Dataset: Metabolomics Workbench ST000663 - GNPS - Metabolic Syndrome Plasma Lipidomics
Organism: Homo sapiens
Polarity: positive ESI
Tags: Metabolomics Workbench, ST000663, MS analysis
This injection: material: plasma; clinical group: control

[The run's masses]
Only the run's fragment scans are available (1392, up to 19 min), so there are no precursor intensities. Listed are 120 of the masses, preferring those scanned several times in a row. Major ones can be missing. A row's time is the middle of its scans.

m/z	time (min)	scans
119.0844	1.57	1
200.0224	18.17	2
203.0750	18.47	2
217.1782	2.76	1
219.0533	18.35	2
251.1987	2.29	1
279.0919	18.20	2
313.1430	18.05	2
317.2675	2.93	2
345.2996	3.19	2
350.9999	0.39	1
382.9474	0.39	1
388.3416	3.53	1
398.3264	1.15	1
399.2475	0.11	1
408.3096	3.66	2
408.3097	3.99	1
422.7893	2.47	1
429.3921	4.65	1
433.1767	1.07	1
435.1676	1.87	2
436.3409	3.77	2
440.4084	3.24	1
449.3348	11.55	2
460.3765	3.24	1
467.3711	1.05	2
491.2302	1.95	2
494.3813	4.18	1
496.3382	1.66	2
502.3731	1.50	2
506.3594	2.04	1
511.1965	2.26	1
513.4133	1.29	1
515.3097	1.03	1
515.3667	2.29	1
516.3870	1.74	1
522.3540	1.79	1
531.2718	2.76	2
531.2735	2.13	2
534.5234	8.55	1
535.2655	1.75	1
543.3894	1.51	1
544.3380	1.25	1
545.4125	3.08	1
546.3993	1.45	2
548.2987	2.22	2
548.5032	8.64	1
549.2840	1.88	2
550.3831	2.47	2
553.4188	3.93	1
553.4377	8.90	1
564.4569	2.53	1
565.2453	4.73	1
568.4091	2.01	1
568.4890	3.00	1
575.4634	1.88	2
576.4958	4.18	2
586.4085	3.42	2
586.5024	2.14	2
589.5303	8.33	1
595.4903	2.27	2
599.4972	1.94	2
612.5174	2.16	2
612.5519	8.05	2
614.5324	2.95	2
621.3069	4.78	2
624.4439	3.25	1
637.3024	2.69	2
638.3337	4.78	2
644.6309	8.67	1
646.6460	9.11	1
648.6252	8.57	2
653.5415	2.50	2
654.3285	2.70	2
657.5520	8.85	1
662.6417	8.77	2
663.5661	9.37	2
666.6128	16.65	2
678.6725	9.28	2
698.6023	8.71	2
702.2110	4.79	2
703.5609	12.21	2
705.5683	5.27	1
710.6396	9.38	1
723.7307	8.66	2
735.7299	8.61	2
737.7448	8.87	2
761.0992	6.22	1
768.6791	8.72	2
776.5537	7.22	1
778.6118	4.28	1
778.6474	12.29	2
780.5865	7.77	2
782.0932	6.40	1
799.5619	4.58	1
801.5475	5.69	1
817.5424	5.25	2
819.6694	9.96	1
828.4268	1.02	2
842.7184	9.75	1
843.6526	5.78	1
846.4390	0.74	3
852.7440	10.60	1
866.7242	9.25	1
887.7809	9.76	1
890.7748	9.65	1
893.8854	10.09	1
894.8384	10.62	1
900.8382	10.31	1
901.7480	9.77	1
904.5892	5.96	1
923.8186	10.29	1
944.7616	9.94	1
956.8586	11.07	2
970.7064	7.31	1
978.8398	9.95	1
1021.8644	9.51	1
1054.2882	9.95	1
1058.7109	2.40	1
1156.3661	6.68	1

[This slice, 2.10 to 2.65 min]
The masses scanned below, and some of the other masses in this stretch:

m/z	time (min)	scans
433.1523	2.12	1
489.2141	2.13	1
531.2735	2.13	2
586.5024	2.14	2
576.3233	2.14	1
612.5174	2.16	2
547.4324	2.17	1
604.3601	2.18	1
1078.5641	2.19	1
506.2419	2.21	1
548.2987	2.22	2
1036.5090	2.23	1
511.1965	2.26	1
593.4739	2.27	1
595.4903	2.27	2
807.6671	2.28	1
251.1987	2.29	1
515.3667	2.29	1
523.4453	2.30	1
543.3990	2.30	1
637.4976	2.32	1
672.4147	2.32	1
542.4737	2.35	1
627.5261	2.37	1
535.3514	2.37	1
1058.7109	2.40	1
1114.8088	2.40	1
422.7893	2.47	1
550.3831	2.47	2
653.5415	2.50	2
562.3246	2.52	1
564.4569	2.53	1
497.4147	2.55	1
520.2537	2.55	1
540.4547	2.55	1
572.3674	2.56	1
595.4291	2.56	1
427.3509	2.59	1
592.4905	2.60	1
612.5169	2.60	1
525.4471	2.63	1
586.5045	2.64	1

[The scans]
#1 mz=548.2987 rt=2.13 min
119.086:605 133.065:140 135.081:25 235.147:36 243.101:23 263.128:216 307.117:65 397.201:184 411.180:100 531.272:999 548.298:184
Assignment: Ion C33H42NO6+, likely [M+NH4]+ of C33H38O6; structure open.
Peak assignments: 119.086: C9H11+; 133.065: C9H9O+; 263.128: C15H19O4+; 307.117: C16H19O6+; 397.201: C24H29O5+; 411.180: C24H27O6+; 531.272: C33H39O6+ loss of NH3; 548.298: C33H42NO6+ (precursor)

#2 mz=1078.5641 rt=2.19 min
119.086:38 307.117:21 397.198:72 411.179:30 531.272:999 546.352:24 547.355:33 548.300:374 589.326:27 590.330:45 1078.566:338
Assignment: Appears at about the same time as scan 1, and the two masses fit one molecule, C33H38O6, as [M+NH4]+ there and [2M+NH4]+ here. The ion is then C66H80NO12+.

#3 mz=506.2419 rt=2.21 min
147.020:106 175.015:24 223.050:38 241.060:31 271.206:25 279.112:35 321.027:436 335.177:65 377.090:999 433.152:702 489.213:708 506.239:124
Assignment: Ion C23H42NO7P2+, likely [M+NH4]+ of C23H38O7P2; structure open.
Peak assignments: 147.020: C5H8O3P+; 377.090: C15H23O7P2+; 433.152: C19H31O7P2+ loss of C4H11N; 506.239: C23H42NO7P2+ (precursor)
Candidates for C23H38O7P2 [M+NH4]+, with the chance of each: CC(C)(C)c1cc(C(C)(C)C)c(OP2OCC3(CO2)COP(=O)(O)OC3)c(C(C)(C)C)c1 (in silico): 18%; other: 82%

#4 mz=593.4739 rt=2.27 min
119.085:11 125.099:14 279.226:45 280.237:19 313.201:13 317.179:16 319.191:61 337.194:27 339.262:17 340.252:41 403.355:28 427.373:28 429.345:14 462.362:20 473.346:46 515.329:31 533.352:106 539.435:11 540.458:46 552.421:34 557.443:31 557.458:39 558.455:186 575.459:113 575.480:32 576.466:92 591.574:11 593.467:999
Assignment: Losses from the precursor: 2 H2O to 557.458. Low-mass fragments fit 119.085 C9H11+. No confident formula. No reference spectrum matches.

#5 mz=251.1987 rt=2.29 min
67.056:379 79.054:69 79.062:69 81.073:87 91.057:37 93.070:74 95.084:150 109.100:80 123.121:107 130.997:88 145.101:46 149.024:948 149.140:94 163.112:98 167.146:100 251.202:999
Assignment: Ion formula probably C16H27O2+. This scan alone may not settle the call. Some main peaks are unassigned, so the spectrum may be mixed.

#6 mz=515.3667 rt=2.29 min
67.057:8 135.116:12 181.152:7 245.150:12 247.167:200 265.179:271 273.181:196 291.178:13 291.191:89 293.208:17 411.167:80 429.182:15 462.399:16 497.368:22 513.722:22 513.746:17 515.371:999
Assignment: Ion formula probably C30H52NaO5+. This scan alone may not settle the call.
Peak assignments: 247.167: C14H24NaO2+; 273.181: C16H26NaO2+; 291.191: C16H28NaO3+; 293.208: C16H30NaO3+; 515.371: C30H52NaO5+ (precursor)

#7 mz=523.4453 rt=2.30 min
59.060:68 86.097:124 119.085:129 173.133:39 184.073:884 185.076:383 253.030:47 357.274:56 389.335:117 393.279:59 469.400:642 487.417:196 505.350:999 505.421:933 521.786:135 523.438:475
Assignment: Low-mass fragments fit 119.085 C9H11+, 86.097 C5H12N+, 59.060 C2H7N2+. No confident formula. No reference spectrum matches.

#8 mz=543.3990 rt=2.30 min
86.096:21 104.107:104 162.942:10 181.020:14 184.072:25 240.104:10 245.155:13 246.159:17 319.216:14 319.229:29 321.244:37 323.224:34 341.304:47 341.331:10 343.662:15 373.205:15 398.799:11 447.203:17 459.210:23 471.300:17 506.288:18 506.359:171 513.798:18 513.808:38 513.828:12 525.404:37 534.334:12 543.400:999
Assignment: Low-mass fragments fit 104.107 C5H14NO+, 86.096 C5H12N+. No confident formula. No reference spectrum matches.

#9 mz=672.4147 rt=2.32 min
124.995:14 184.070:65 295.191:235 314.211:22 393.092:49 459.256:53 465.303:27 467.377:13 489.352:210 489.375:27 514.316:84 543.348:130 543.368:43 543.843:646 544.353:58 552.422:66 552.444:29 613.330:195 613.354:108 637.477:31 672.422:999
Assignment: Ion formula probably C33H64NNaO9P+. This scan alone may not settle the call.

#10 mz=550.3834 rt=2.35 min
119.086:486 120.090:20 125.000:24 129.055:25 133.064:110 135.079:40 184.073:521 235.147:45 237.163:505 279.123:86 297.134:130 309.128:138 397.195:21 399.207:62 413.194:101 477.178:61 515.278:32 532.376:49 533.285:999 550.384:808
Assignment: The ion is C28H57NO7P+. Likely class: Glycerophospholipids.
Peak assignments: 119.086: C9H11+; 133.064: C9H9O+; 184.073: C5H15NO4P+; 532.376: C28H55NO6P+ loss of H2O; 550.384: C28H57NO7P+ (precursor)

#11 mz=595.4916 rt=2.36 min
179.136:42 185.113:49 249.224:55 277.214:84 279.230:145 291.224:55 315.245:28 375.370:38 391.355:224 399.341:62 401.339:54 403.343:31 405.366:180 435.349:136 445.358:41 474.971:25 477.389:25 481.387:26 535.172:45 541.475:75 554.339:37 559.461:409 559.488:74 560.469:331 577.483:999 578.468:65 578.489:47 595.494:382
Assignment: Ion C36H67O6+, likely [M+H]+ of C36H66O6; structure open.
Peak assignments: 279.230: C18H31O2+; 391.355: C26H47O2+; 435.349: C27H47O4+; 577.483: C36H65O5+ loss of H2O; 595.494: C36H67O6+ (precursor)
Candidates for C36H66O6 [M+H]+, with the chance of each: CCCCCCC(O)CC=CCCCCCCC(C(=O)O)C(=CCC(O)CCCCCC)CCCCCCCC(=O)O: 5%; CCCCCCC(O)CC=CCCCCCCC(C(=O)O)C(=CCCCCCCCCO)CCCCCCCC(=O)O: 4%; other: 91%

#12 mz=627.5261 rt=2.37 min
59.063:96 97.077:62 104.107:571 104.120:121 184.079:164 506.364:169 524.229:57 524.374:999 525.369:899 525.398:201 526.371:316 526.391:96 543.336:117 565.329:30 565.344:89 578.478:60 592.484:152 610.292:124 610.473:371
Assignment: Ion formula probably C36H71N2O6+. This ion alone may not settle the call.

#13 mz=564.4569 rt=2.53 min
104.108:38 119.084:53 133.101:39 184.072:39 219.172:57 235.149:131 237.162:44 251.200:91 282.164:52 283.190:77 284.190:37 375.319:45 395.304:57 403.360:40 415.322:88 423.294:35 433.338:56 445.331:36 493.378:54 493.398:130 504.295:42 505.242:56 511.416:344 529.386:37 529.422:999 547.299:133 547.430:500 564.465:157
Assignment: Ion formula probably C34H62NO5+. This scan alone may not settle the call.
Peak assignments: 119.084: C9H11+; 235.149: C18H19+; 251.200: C16H27O2+; 283.190: C16H27O4+; 403.360: C27H47O2+; 511.416: C34H55O3+ loss of 2 H2O + NH3; 529.422: C34H57O4+ loss of H2O + NH3; 564.465: C34H62NO5+ (precursor)

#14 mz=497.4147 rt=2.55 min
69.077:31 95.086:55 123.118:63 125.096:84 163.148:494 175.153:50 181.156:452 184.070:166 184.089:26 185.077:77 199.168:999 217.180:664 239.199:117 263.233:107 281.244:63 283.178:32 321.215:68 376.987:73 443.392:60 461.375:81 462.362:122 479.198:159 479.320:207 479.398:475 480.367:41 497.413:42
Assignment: Low-mass fragments fit 163.148 C12H19+, 123.118 C9H15+, 95.086 C7H11+. No confident formula. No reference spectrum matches.

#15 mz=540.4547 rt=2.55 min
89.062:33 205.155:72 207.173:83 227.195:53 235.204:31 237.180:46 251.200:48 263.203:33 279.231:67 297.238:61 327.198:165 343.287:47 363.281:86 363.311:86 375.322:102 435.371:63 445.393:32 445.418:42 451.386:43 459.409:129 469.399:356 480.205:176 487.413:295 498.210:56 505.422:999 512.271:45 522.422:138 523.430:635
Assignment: Losses from the precursor: NH3 to 523.430, H2O + NH3 to 505.422. No confident formula. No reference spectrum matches.

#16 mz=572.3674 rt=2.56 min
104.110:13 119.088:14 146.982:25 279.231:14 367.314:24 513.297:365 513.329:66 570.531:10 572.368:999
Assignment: Ion C28H56NNaO7P+, likely [M+Na]+ of C28H56NO7P; structure open.
Peak assignments: 146.982: C2H5NaO4P+; 513.297: C25H47NaO7P+ loss of C3H9N; 513.329: C26H51NaO6P+ loss of C2H5NO; 572.368: C28H56NNaO7P+ (precursor)

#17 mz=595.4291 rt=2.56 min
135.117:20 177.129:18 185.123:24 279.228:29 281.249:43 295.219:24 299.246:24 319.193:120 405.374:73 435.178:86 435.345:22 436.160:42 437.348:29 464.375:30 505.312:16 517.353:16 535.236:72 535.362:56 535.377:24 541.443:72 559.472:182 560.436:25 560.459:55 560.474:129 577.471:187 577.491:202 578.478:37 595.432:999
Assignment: Ion formula probably C36H60NaO5+. This ion alone may not settle the call.

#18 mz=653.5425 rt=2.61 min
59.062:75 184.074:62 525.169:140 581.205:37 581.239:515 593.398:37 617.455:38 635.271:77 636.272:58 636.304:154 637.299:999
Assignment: The ion is C38H73N2O6+. This ion alone may not settle the call. Some main peaks are unassigned, so the spectrum may be mixed.

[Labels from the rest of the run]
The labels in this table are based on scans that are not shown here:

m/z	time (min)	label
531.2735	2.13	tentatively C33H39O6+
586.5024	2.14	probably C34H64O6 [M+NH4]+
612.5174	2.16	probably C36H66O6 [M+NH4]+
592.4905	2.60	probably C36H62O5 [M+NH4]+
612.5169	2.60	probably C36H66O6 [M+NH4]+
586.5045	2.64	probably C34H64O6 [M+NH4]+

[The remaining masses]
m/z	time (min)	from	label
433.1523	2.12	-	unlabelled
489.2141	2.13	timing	probably [M+H]+ of the molecule that gives 506.2419 (C23H38O7P2)
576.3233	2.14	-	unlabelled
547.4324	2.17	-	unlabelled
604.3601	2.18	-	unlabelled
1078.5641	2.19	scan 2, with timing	probably [2M+NH4]+ of the molecule that gives 548.2987 (C33H38O6)
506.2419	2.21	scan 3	probably C23H38O7P2 [M+NH4]+
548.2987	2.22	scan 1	probably C33H38O6 [M+NH4]+
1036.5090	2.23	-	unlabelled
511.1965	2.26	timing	probably [M+Na]+ of the molecule that gives 506.2419 (C23H38O7P2)
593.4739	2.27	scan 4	unlabelled
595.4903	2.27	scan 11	probably C36H66O6 [M+H]+
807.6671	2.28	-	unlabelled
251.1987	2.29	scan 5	tentatively C16H27O2+ (the spectrum may be mixed)
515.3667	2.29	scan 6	tentatively C30H52NaO5+
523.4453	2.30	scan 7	unlabelled
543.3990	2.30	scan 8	unlabelled
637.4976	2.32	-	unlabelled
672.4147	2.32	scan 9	tentatively C33H64NNaO9P+
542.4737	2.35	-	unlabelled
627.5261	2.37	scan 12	tentatively C36H71N2O6+
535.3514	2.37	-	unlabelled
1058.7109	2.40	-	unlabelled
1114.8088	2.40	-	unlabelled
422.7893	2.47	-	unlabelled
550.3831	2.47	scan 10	C28H57NO7P+
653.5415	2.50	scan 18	probably C38H73N2O6+ (the spectrum may be mixed)
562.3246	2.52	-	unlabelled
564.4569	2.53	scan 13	tentatively C34H62NO5+
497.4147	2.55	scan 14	unlabelled
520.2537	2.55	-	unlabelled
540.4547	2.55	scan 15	unlabelled
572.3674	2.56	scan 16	probably C28H56NO7P [M+Na]+
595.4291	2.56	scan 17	tentatively C36H60NaO5+
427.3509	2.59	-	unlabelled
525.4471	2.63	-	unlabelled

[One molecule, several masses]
- At 2.21 min, 3 masses probably come from one molecule, C23H38O7P2: 506.2419 [M+NH4]+, 489.2141 [M+H]+ and 511.1965 [M+Na]+.
- At 2.22 min, 2 masses probably come from one molecule, C33H38O6: 548.2987 [M+NH4]+ and 1078.5641 [2M+NH4]+.